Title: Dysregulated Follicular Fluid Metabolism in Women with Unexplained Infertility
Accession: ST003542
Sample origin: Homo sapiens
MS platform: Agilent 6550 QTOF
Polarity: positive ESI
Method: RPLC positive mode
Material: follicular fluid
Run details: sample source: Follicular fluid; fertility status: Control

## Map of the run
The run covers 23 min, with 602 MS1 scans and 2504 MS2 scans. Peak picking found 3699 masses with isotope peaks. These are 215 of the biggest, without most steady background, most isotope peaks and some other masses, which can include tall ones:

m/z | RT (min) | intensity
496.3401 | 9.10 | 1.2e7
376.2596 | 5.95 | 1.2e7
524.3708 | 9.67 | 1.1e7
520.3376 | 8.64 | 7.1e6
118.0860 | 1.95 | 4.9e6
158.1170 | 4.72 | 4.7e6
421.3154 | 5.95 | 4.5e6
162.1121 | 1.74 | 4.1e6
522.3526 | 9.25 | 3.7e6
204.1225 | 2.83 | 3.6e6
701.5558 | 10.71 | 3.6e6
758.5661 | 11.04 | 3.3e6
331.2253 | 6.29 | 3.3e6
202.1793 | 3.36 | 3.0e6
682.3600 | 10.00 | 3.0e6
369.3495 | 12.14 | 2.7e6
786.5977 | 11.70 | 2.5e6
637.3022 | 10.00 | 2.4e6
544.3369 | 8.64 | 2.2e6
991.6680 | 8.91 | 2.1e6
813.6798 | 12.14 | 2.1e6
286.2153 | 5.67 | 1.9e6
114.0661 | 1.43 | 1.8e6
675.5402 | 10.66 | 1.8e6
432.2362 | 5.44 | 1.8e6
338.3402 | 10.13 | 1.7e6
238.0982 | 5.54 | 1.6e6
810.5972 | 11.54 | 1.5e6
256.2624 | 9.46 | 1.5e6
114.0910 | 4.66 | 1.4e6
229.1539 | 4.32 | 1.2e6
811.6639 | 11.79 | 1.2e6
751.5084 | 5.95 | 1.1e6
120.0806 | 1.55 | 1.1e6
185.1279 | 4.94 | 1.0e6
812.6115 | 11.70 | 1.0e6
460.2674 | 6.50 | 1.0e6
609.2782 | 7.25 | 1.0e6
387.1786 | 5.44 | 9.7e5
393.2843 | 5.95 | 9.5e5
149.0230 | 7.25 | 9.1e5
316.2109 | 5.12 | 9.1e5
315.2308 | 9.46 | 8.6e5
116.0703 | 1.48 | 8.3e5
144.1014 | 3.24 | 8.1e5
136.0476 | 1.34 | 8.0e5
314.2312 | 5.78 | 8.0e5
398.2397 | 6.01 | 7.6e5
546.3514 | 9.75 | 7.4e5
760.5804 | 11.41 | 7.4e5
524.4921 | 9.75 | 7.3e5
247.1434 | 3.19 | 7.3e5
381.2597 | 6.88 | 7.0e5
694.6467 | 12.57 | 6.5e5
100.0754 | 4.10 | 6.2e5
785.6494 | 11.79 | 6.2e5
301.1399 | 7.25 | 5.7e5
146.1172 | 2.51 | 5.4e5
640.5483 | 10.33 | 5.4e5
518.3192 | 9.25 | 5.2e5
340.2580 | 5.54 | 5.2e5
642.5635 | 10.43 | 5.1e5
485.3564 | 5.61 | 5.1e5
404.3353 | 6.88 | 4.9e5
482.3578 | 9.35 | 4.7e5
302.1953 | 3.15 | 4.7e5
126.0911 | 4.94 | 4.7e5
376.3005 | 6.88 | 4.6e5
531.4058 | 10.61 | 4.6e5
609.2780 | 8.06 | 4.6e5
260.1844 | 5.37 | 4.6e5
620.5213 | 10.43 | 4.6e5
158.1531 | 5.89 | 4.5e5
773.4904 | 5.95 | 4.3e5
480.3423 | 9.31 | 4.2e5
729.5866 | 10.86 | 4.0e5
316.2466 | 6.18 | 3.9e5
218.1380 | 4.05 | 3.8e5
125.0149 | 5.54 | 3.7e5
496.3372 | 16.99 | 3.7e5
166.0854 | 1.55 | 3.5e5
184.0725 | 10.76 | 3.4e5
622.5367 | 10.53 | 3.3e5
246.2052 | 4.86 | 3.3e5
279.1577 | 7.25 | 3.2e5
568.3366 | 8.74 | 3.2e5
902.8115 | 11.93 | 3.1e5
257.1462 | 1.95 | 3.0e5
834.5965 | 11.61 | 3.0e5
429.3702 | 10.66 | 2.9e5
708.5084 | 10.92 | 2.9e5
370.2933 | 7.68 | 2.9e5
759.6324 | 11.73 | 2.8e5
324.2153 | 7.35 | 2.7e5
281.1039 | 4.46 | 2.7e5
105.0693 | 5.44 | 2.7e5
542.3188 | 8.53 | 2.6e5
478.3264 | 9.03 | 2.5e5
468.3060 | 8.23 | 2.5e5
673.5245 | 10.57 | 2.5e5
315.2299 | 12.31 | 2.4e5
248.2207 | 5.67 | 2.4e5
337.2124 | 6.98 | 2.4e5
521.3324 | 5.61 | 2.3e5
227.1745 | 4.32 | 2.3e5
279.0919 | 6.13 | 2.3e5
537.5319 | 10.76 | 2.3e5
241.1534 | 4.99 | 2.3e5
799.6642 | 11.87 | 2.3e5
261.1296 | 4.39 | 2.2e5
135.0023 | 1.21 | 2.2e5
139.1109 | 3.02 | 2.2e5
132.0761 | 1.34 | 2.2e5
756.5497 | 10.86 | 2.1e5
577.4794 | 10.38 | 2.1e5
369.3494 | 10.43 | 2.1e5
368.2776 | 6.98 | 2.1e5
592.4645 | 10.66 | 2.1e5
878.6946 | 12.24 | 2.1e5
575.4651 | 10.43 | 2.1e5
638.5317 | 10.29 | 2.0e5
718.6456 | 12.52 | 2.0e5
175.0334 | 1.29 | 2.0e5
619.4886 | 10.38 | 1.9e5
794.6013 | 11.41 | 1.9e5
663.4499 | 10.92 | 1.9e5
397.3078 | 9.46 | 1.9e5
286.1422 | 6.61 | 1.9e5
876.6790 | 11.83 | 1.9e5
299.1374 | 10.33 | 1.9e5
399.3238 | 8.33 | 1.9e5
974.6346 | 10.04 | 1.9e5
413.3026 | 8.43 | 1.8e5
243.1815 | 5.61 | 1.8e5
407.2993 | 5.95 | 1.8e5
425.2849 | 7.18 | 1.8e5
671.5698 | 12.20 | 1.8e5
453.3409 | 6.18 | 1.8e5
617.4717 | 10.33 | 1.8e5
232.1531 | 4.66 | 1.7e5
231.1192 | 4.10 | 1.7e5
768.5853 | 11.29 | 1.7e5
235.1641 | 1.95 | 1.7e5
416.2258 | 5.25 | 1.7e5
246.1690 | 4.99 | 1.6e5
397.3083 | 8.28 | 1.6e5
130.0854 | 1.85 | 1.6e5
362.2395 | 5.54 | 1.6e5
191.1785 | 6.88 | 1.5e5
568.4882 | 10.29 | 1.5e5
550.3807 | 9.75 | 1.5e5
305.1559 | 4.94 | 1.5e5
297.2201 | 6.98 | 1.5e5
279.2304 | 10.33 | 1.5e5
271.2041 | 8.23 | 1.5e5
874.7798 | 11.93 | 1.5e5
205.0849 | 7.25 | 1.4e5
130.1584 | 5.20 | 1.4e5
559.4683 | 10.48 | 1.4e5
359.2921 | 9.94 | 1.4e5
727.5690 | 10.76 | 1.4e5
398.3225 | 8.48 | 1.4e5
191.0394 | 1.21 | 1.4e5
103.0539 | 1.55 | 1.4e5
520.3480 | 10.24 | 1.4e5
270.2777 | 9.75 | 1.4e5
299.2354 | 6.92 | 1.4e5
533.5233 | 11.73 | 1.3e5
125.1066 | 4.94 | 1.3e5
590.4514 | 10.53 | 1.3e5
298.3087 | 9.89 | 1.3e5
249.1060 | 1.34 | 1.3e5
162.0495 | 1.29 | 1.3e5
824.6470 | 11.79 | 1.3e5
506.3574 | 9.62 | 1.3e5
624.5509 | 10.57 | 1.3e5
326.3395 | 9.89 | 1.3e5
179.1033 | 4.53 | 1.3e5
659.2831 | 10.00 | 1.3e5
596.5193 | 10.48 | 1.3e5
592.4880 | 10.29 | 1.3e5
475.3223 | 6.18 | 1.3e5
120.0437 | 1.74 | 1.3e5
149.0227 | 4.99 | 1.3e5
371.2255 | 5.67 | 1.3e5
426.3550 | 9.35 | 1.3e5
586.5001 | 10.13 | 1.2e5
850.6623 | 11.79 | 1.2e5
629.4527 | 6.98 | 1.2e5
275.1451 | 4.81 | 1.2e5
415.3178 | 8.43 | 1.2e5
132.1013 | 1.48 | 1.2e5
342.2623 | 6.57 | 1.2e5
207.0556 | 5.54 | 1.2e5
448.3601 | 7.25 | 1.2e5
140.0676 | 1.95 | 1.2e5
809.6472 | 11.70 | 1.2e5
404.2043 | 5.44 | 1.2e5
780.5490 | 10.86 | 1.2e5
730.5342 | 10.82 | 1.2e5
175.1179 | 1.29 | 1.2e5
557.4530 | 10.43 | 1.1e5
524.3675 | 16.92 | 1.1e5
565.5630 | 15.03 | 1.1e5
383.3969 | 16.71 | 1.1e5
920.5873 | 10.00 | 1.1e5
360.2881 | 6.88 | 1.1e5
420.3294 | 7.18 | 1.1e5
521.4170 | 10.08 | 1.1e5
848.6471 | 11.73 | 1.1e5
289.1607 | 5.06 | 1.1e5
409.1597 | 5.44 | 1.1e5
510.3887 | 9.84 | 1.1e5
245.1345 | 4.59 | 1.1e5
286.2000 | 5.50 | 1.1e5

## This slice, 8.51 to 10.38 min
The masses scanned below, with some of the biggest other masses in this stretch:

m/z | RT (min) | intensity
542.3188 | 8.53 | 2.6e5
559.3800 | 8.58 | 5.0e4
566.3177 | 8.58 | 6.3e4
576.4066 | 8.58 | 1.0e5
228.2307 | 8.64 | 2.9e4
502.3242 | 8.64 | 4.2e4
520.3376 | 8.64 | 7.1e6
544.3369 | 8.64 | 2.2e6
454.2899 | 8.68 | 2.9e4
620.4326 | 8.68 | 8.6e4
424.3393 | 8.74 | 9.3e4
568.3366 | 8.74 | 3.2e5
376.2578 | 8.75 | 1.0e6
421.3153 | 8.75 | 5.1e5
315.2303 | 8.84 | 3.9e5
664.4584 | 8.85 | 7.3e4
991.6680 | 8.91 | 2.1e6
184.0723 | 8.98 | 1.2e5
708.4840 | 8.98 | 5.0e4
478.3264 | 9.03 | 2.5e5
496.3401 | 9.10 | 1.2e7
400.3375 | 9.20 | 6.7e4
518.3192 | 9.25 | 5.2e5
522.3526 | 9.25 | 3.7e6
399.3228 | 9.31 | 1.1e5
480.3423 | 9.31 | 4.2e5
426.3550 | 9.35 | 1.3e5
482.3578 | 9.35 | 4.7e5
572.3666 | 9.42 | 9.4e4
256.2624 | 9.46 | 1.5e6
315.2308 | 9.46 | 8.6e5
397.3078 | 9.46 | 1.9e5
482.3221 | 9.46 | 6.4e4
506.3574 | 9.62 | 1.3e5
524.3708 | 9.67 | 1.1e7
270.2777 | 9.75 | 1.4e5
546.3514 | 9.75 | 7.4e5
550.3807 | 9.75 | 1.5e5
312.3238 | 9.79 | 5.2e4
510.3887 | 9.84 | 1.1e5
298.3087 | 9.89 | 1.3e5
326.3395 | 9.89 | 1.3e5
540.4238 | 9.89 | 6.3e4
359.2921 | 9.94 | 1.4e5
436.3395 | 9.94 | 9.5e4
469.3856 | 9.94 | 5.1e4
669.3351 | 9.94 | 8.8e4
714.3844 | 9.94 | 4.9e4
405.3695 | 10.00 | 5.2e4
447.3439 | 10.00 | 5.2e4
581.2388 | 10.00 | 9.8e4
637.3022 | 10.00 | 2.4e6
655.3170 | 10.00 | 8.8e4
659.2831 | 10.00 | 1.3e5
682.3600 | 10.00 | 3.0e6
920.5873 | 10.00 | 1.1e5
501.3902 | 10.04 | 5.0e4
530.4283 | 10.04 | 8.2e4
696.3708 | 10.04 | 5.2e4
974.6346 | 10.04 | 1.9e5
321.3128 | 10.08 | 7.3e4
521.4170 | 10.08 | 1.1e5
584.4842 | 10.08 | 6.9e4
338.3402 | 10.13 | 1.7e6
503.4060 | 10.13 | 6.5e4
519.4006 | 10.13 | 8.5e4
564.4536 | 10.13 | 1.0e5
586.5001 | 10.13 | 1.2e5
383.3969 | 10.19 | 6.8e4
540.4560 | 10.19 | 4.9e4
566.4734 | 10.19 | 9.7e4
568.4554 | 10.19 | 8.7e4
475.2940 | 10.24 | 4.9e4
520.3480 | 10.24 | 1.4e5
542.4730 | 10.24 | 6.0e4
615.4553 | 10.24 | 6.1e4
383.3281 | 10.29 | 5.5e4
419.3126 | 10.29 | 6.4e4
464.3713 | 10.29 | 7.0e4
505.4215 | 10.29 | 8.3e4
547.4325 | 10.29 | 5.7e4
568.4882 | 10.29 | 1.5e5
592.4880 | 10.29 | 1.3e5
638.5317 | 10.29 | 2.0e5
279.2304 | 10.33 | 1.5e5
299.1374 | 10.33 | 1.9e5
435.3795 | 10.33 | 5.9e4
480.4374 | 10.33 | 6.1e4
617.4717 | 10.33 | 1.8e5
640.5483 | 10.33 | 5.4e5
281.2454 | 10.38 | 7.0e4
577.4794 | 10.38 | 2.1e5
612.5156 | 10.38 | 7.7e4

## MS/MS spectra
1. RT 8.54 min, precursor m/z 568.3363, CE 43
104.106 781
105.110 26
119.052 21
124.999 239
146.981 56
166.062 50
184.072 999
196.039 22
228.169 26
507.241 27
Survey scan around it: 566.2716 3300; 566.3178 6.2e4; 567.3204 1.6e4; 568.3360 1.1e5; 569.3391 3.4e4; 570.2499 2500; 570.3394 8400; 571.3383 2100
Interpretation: Ion C30H51NO7P+, likely [M+H]+ of C30H50NO7P; structure open.
Peak assignments: 184.072 = C5H15NO4P+; 166.062 = C5H13NO3P+; 124.999 = C2H6O4P+; 104.106 = C5H14NO+

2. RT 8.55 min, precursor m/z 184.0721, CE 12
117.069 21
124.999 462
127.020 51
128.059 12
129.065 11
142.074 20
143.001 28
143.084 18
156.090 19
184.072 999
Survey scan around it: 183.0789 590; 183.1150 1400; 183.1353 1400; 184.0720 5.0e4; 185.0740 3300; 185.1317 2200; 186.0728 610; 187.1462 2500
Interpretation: Composition C5H15NO4P+; not identified further. This scan alone may not settle the call.
Peak assignments: 184.072 = C5H15NO4P+ (precursor); 124.999 = C2H6O4P+ (C3H9N lost)

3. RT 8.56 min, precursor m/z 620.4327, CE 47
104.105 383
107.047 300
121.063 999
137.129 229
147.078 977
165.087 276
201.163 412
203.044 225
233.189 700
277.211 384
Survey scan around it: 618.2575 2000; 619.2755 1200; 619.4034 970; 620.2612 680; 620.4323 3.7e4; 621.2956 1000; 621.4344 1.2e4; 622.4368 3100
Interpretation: Unassigned.

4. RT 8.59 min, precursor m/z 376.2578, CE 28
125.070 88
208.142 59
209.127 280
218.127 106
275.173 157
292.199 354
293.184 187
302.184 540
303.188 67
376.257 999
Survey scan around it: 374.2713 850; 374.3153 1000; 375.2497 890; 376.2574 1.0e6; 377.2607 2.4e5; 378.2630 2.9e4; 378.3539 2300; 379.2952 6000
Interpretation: Composition C21H34N3O3+; not identified further.
Peak assignments: 376.257 = C21H34N3O3+ (precursor); 302.184 = C17H24N3O2+ (C4H10O lost); 293.184 = C16H25N2O3+ (C5H9N lost); 292.199 = C16H26N3O2+ (C5H8O lost); 275.173 = C16H23N2O2+; 218.127 = C12H16N3O+; 209.127 = C11H17N2O2+; 208.142 = C11H18N3O+; 125.070 = C6H9N2O+

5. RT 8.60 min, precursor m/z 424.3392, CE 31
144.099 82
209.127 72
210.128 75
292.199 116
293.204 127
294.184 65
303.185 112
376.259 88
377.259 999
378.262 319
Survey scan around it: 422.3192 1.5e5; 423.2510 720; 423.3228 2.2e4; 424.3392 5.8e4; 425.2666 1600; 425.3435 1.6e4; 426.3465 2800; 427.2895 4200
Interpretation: Tentative composition C25H46NO4+. This scan alone may not settle the call. Some main peaks are unassigned, so the spectrum may be mixed.

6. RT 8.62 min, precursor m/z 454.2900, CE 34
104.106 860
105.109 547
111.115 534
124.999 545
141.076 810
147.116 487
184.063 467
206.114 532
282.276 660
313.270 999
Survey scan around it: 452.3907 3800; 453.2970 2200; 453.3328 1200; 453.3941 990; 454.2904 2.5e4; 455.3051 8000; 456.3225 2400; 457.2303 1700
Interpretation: Fragments are those of a lysophosphatidylethanolamine. Mass fits LPE 16:0, C21H44NO7P, as [M+H]+.
Peak assignments: 282.276 = C18H36NO+; 147.116 = C11H15+

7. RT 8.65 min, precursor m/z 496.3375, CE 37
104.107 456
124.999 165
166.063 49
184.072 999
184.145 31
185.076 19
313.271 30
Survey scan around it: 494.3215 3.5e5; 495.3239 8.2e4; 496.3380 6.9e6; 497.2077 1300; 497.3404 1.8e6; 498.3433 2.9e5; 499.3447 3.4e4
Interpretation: [M+H]+ of LPC 16:0, C24H50NO7P (rule-based lipid annotation). The spectrum gives chain length, not branching or attachment site.
Peak assignments: 184.072 = C5H15NO4P+; 124.999 = C2H6O4P+; 104.107 = C5H14NO+

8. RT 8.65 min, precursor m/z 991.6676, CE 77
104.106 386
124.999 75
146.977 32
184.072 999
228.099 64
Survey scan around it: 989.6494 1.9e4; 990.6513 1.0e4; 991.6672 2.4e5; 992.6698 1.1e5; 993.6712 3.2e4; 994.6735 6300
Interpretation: Tentative composition C48H101N2O14P2+.
Peak assignments: 228.099 = C7H19NO5P+; 184.072 = C5H15NO4P+; 124.999 = C2H6O4P+; 104.106 = C5H14NO+

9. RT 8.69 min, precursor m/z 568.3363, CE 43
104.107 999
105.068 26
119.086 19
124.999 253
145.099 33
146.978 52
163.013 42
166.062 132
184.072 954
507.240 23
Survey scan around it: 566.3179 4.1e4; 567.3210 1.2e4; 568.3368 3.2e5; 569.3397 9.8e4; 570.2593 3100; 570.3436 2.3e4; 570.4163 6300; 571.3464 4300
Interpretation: Ion C30H51NO7P+, likely [M+H]+ of C30H50NO7P; structure open. Likely class: Glycerophospholipids.
Peak assignments: 184.072 = C5H15NO4P+; 166.062 = C5H13NO3P+; 124.999 = C2H6O4P+; 104.107 = C5H14NO+

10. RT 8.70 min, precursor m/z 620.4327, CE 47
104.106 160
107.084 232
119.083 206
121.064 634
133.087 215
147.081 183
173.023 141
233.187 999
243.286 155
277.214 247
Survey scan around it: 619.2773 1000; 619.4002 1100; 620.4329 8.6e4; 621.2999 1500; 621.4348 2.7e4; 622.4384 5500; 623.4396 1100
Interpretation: Tentative composition C32H62NO10+.
Peak assignments: 277.214 = C18H29O2+; 233.187 = C16H25O+; 121.064 = C8H9O+; 107.084 = C8H11+

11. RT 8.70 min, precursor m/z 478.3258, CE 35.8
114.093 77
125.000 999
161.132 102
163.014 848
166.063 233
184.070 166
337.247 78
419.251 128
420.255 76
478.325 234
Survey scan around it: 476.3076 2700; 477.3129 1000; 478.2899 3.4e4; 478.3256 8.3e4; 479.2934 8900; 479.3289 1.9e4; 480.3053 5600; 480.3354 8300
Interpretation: Tentatively the lipid LPC 16:0 (C24H50NO7P, [M+H-H2O]+). Another ion of the same compound would help confirm this.
Peak assignments: 478.325 = C24H49NO6P+ (precursor); 337.247 = C17H38O4P+; 166.063 = C12H8N+; 163.014 = C5H8O4P+; 161.132 = C12H17+; 125.000 = C2H6O4P+

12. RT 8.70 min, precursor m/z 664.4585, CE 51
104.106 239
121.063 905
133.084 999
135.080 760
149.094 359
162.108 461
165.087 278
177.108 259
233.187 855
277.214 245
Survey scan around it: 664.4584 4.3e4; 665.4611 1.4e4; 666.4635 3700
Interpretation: Low-mass fragments fit 135.080 C9H11O+, 104.106 C5H14NO+.

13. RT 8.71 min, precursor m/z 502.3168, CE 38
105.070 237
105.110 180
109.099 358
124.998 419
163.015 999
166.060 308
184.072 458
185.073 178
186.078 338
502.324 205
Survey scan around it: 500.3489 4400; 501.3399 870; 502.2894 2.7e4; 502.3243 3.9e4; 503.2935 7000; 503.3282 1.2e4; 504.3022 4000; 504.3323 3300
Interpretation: No annotation.

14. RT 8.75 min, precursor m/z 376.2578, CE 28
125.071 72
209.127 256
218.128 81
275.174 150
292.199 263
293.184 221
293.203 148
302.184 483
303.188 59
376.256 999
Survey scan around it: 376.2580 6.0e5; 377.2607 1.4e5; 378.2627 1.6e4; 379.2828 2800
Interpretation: Ion C21H34N3O3+, likely [M+H]+ of C21H33N3O3; structure open.
Peak assignments: 376.256 = C21H34N3O3+ (precursor); 302.184 = C17H24N3O2+ (C4H10O lost); 293.184 = C16H25N2O3+ (C5H9N lost); 292.199 = C16H26N3O2+ (C5H8O lost); 275.174 = C16H23N2O2+; 218.128 = C12H16N3O+; 209.127 = C11H17N2O2+; 125.071 = C6H9N2O+
Possible structures for C21H33N3O3 [M+H]+ (probability): CC(C)(C)C(=O)Nc1cc(NC(=O)C(C)(C)C)cc(NC(=O)C(C)(C)C)c1: 0.63; none of these: 0.37

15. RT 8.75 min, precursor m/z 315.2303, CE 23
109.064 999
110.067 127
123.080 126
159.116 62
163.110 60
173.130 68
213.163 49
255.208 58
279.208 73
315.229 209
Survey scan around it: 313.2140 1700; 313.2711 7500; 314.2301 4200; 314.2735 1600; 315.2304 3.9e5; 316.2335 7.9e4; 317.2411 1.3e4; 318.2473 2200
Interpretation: Tentatively progesterone, CC(=O)C1CCC2C3CCC4=CC(=O)CCC4(C)C3CCC12C (C21H30O2, [M+H]+).
Peak assignments: 315.229 = C21H31O2+ (precursor); 279.208 = C21H27+ (2 H2O lost); 255.208 = C19H27+ (C2H4O2 lost); 213.163 = C16H21+; 159.116 = C12H15+; 123.080 = C8H11O+; 109.064 = C7H9O+
Possible structures for C21H30O2 [M+H]+ (probability): progesterone, CC(=O)C1CCC2C3CCC4=CC(=O)CCC4(C)C3CCC12C: 0.58; C=C1CCC(O)CC1=CC=C1CCCC2(C)C(C(C)=O)CCC12: 0.08; CC(=O)C1CCC2C1CCC1(C)C2CCC2=CC(=O)CCC21C: 0.07; CC(C)C12CCC3C(CCC4=CC(=O)CCC43C)C1CCC2=O: 0.04; none of these: 0.23

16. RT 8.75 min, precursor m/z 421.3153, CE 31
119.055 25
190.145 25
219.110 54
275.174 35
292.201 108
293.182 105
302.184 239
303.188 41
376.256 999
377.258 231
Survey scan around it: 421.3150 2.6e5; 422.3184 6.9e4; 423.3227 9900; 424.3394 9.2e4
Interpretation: Neutral losses: C2H7N to 376.256. Tentative formulas, best first: C23H41N4O3+, score 0.30.

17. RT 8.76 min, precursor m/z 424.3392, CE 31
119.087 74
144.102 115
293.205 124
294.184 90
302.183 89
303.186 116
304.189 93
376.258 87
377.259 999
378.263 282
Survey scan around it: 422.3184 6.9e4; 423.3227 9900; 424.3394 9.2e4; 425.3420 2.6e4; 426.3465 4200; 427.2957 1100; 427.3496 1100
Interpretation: Tentative composition C25H46NO4+. This scan alone may not settle the call. Some main peaks are unassigned, so the spectrum may be mixed.

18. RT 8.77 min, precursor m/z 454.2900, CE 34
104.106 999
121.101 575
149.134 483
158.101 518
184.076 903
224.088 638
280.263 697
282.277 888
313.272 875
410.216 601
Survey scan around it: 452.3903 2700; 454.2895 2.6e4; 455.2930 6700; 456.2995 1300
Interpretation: Tentative composition C21H45NO7P+.

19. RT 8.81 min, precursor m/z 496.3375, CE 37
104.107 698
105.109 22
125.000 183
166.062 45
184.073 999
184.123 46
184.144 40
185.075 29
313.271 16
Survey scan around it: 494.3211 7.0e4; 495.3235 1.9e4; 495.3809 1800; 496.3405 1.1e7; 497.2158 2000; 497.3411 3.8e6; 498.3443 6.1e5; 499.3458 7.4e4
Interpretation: Fragments are those of a lysophosphatidylcholine. Mass fits LPC 16:0, C24H50NO7P, as [M+H]+.
Peak assignments: 184.073 = C5H15NO4P+; 166.062 = C5H13NO3P+; 125.000 = C2H6O4P+; 104.107 = C5H14NO+

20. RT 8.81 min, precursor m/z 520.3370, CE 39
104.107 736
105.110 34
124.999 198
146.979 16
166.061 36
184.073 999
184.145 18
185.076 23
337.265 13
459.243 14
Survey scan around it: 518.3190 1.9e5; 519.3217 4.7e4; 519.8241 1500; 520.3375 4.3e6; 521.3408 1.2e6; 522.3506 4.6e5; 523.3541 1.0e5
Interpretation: Lipid: LPC 18:2 (C26H50NO7P, [M+H]+).
Peak assignments: 184.073 = C5H15NO4P+; 124.999 = C2H6O4P+; 104.107 = C5H14NO+

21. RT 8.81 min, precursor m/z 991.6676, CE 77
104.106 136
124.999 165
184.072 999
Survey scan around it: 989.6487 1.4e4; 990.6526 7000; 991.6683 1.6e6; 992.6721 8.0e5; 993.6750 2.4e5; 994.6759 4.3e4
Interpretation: Tentative composition C48H101N2O14P2+.
Peak assignments: 184.072 = C5H15NO4P+; 124.999 = C2H6O4P+; 104.106 = C5H14NO+

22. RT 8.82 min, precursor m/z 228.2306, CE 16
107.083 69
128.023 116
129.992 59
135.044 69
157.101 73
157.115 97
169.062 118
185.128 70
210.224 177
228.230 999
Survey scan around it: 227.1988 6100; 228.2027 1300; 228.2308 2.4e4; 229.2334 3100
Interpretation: Tentative composition C14H30NO+. This scan alone may not settle the call.

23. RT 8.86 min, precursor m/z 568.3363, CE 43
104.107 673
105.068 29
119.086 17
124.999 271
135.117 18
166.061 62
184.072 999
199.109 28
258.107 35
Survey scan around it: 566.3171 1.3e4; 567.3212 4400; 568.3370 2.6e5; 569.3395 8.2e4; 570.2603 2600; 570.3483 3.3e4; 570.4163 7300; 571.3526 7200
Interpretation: Lipid: LPC 22:6 (C30H50NO7P, [M+H]+).
Peak assignments: 184.072 = C5H15NO4P+; 166.061 = C5H13NO3P+; 124.999 = C2H6O4P+; 104.107 = C5H14NO+

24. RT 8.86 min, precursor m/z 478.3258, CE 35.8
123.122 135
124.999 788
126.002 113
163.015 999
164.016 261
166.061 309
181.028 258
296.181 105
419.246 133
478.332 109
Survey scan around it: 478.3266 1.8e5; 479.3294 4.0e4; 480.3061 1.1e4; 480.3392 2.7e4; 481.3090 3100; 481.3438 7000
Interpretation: Composition C24H49NO6P+; not identified further.
Peak assignments: 166.061 = C5H13NO3P+; 163.015 = C5H8O4P+; 124.999 = C2H6O4P+

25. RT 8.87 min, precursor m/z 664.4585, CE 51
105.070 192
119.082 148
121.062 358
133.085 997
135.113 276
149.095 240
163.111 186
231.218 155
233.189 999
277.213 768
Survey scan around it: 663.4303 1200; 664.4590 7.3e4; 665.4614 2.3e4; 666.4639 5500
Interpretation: Tentative composition C34H66NO11+.
Peak assignments: 233.189 = C16H25O+; 163.111 = C11H15O+; 149.095 = C10H13O+; 133.085 = C6H13O3+

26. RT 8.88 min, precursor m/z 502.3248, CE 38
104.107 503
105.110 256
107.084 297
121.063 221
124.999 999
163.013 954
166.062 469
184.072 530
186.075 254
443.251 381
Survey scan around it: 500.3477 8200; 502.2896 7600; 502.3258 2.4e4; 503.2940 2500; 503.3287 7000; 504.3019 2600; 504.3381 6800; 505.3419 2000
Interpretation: Neutral losses: C3H9N to 443.251. Low-mass fragments fit 107.084 C8H11+, 104.107 C5H14NO+.

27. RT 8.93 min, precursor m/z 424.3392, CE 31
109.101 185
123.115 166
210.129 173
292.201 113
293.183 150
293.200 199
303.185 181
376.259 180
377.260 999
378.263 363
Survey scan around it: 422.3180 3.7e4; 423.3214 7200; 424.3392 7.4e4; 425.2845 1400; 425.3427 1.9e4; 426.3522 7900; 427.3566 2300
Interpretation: Tentative composition C25H46NO4+. This scan alone may not settle the call. Some main peaks are unassigned, so the spectrum may be mixed.

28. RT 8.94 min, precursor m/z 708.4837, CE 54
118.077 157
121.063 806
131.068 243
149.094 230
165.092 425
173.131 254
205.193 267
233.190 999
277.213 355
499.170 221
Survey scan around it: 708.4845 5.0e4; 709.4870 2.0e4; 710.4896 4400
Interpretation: Tentative composition C36H70NO12+. This spectrum alone may not be enough to confirm it.

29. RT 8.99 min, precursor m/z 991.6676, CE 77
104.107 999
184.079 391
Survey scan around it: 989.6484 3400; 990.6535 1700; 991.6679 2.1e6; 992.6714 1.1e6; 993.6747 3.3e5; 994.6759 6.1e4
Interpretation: Tentatively the lipid LPC 16:0 (C24H50NO7P, [2M+H]+). Another ion of the same compound would help confirm this.
Peak assignments: 104.107 = C5H14NO+

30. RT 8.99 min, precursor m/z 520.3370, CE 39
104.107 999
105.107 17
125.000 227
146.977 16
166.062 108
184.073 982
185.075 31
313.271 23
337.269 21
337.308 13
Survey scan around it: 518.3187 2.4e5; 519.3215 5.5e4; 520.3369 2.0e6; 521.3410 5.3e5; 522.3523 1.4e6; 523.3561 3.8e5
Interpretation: lysophosphatidylcholine; LPC 18:2; C26H50NO7P; [M+H]+.
Peak assignments: 184.073 = C5H15NO4P+; 166.062 = C5H13NO3P+; 125.000 = C2H6O4P+; 104.107 = C5H14NO+

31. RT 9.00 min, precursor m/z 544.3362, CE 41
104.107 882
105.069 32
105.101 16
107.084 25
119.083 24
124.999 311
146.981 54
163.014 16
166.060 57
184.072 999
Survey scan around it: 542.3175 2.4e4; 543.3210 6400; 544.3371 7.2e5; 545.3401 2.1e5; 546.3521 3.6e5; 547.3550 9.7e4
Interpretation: Composition C26H52NNaO7P+; not identified further. Another ion of the same compound would help confirm this.
Peak assignments: 146.981 = C2H5NaO4P+; 104.107 = C5H14NO+

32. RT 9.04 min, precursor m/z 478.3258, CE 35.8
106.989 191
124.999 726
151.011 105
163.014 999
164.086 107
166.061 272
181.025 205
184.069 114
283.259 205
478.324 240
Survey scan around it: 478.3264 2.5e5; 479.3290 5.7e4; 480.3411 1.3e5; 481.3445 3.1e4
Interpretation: Composition C24H49NO6P+; not identified further.
Peak assignments: 478.324 = C24H49NO6P+ (precursor); 181.025 = C5H10O5P+; 166.061 = C9H10O3+•; 163.014 = C5H8O4P+; 124.999 = C2H6O4P+; 106.989 = C2H4O3P+

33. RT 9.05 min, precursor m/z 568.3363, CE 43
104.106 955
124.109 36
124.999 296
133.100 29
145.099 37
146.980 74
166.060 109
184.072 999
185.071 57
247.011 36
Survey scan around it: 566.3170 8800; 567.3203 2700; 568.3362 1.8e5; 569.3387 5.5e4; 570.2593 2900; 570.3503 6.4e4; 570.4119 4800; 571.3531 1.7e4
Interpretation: Ion C30H51NO7P+, likely [M+H]+ of C30H50NO7P; structure open.
Peak assignments: 184.072 = C5H15NO4P+; 124.999 = C2H6O4P+; 104.106 = C5H14NO+

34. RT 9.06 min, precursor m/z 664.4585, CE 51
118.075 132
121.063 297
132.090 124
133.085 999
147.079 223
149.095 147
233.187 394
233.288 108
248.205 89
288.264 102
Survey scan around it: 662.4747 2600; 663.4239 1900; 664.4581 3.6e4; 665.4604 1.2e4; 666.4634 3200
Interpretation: Tentative composition C34H66NO11+.
Peak assignments: 233.187 = C16H25O+; 149.095 = C10H13O+; 147.079 = C10H11O+; 133.085 = C6H13O3+

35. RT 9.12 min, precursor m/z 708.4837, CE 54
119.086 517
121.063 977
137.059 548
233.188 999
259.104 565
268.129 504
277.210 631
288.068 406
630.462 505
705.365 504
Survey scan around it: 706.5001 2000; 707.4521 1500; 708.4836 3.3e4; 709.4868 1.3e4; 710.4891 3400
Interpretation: No annotation.

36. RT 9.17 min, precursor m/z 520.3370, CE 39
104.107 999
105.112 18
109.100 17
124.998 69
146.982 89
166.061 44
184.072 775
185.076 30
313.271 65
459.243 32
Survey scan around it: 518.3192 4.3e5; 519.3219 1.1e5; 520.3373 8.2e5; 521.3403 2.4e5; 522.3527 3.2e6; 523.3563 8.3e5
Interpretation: Ion C26H51NO7P+, likely [M+H]+ of C26H50NO7P; structure open. Likely class: Glycerophospholipids.
Peak assignments: 313.271 = C19H37O3+; 184.072 = C5H15NO4P+; 166.061 = C5H13NO3P+; 124.998 = C2H6O4P+; 104.107 = C5H14NO+

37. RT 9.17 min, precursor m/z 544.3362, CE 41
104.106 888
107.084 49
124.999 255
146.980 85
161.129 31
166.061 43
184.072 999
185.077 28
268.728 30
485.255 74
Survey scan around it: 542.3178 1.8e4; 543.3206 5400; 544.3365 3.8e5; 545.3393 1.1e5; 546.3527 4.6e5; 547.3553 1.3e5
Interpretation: Probably LPC 20:4, C28H50NO7P, as [M+H]+.
Peak assignments: 184.072 = C5H15NO4P+; 124.999 = C2H6O4P+; 107.084 = C8H11+; 104.106 = C5H14NO+

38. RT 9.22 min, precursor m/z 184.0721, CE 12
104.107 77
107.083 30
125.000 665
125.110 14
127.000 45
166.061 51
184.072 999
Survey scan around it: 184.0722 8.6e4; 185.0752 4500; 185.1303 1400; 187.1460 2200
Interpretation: This mass peaks at the same time as that of scan 8, which has this ion among its fragments, so it may be a piece broken off in the ion source. Going by this scan only: Composition C5H15NO4P+; not identified further. This scan alone may not settle the call.
Peak assignments: 184.072 = C5H15NO4P+ (precursor); 125.000 = C2H6O4P+ (C3H9N lost); 104.107 = C5H14NO+ (HPO3 lost)

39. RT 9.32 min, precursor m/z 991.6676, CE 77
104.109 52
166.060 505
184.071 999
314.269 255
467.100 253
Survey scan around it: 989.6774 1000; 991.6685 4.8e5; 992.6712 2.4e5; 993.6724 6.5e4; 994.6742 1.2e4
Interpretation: Tentatively the lipid LPC 16:0 (C24H50NO7P, [2M+H]+). Another ion of the same compound would help confirm this.
Peak assignments: 314.269 = C21H34N2+•

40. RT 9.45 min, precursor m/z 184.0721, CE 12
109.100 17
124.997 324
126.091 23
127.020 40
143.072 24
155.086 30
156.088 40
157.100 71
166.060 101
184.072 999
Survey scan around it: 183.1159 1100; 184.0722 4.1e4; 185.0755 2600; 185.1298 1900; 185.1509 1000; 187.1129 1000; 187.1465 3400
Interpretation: This mass peaks at the same time as that of scan 8, which has this ion among its fragments, so it may be a piece broken off in the ion source. From this scan alone: Composition C5H15NO4P+; not identified further. This scan alone may not settle the call.

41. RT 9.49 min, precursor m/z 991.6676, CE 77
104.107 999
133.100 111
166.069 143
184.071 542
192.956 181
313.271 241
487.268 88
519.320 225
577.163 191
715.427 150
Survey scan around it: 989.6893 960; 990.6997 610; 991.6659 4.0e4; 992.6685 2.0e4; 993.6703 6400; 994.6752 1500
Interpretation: Probably LPC 16:0, C24H50NO7P, as [2M+H]+. Another ion of the same compound would help confirm this.
Peak assignments: 715.427 = C34H69O11P2+; 313.271 = C19H37O3+; 192.956 = C3H3N2O4P2+; 184.071 = C5H15NO4P+; 133.100 = C10H13+; 104.107 = C5H14NO+

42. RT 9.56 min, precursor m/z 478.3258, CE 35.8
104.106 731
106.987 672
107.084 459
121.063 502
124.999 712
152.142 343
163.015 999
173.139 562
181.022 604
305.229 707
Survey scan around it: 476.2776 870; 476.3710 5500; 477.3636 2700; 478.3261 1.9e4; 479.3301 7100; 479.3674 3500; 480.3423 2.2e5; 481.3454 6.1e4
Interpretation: Composition C24H49NO6P+; not identified further. This scan alone may not settle the call.

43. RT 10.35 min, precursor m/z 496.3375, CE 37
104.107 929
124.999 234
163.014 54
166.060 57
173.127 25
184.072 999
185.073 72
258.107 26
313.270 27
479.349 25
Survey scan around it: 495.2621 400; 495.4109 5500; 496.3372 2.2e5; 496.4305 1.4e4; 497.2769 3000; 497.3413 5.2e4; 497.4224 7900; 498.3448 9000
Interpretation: Lipid: LPC 16:0 (C24H50NO7P, [M+H]+).
Peak assignments: 184.072 = C5H15NO4P+; 163.014 = C5H8O4P+; 124.999 = C2H6O4P+; 104.107 = C5H14NO+

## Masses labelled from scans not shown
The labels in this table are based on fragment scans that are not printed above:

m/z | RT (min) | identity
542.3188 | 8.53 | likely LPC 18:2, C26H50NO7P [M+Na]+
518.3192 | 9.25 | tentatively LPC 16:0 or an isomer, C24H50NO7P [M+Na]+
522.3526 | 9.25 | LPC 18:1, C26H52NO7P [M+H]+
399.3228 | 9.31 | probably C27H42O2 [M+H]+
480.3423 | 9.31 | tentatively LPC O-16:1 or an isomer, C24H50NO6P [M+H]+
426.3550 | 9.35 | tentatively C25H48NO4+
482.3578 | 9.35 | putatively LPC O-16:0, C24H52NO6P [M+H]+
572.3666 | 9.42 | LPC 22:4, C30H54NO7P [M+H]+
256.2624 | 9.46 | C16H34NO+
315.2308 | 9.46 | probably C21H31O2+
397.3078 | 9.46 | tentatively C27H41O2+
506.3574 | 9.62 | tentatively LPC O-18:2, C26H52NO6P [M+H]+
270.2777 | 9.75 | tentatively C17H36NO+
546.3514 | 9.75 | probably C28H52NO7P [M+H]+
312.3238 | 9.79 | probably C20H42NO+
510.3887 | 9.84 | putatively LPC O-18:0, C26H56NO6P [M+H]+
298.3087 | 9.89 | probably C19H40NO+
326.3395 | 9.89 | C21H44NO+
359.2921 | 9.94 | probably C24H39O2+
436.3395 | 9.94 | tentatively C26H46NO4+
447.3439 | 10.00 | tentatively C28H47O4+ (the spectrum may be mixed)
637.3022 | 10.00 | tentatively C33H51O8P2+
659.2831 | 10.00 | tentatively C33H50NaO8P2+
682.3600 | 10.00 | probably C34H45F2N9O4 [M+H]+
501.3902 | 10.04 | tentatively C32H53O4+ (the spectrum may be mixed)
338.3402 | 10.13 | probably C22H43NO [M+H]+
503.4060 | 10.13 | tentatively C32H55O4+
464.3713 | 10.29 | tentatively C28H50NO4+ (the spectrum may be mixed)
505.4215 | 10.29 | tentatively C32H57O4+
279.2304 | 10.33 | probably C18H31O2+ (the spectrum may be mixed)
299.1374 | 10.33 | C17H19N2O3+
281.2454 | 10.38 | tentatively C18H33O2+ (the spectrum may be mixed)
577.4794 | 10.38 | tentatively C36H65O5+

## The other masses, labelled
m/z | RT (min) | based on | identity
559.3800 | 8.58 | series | probably an ethoxylated polymer, one of a series with steps of C2H4O
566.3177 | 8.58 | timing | probably [M+Na]+ of the molecule that gives 544.3369 (likely LPC 20:4)
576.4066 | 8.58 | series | probably an ethoxylated polymer, one of a series with steps of C2H4O
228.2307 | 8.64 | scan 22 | tentatively C14H30NO+
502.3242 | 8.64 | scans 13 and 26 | unknown
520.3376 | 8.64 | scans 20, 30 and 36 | LPC 18:2, C26H50NO7P [M+H]+
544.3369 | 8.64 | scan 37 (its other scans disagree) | likely LPC 20:4, C28H50NO7P [M+H]+
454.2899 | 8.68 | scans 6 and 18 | LPE 16:0, C21H44NO7P [M+H]+
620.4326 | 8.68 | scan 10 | tentatively C32H62NO10+, in a PEG-type series, so probably a contaminant
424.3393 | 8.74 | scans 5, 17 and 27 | tentatively C25H46NO4+ (the spectrum may be mixed)
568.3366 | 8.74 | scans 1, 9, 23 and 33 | LPC 22:6, C30H50NO7P [M+H]+
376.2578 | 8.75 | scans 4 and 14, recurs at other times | probably C21H33N3O3 [M+H]+ (perhaps background, or a peak's tail)
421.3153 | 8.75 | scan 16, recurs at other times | unknown (perhaps background, or a peak's tail)
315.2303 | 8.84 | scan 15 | tentatively progesterone, C21H30O2 [M+H]+
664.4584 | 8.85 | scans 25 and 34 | tentatively C34H66NO11+, in a PEG-type series, so probably a contaminant
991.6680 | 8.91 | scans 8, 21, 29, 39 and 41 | likely LPC 16:0, C24H50NO7P [2M+H]+
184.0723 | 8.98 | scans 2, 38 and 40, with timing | C5H15NO4P+, probably an in-source fragment of the molecule that gives 991.6680 (likely LPC 16:0)
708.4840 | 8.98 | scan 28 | tentatively C36H70NO12+, in a PEG-type series, so probably a contaminant
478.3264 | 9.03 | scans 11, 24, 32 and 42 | tentatively LPC 16:0, C24H50NO7P [M+H-H2O]+
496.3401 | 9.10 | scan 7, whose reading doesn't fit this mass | unknown
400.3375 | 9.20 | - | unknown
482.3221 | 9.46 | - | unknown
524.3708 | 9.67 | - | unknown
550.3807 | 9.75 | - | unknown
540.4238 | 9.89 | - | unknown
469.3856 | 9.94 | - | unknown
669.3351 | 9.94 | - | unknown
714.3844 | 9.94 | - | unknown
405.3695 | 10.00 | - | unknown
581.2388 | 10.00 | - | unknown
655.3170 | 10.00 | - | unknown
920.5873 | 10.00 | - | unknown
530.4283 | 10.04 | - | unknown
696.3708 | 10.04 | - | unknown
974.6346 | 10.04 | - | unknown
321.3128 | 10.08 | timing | probably [M+H-NH3]+ of the molecule that gives 338.3402 (C22H43NO)
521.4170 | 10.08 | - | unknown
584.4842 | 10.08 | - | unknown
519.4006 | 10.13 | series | probably an ethoxylated polymer, one of a series with steps of C2H4O
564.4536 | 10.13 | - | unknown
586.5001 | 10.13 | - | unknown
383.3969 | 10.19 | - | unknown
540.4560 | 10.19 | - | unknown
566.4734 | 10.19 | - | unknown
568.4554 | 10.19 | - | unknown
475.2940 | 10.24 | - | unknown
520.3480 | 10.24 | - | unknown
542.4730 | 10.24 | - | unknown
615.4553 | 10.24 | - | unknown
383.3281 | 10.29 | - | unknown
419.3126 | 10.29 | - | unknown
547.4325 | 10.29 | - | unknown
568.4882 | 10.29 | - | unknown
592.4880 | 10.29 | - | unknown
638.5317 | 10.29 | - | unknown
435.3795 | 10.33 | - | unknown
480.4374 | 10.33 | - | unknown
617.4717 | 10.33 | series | probably an ethoxylated polymer, one of a series with steps of C2H4O
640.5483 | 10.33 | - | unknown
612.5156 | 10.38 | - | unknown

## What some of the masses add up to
- At 8.64 min, 2 masses probably come from one molecule, likely LPC 20:4 (C28H50NO7P): 544.3369 [M+H]+ and 566.3177 [M+Na]+.
- At 8.91 min, 2 masses probably come from one molecule, likely LPC 16:0 (C24H50NO7P): 991.6680 [2M+H]+ and 184.0723 fragment.
- At 10.13 min, 2 masses probably come from one molecule, C22H43NO: 338.3402 [M+H]+ and 321.3128 [M+H-NH3]+.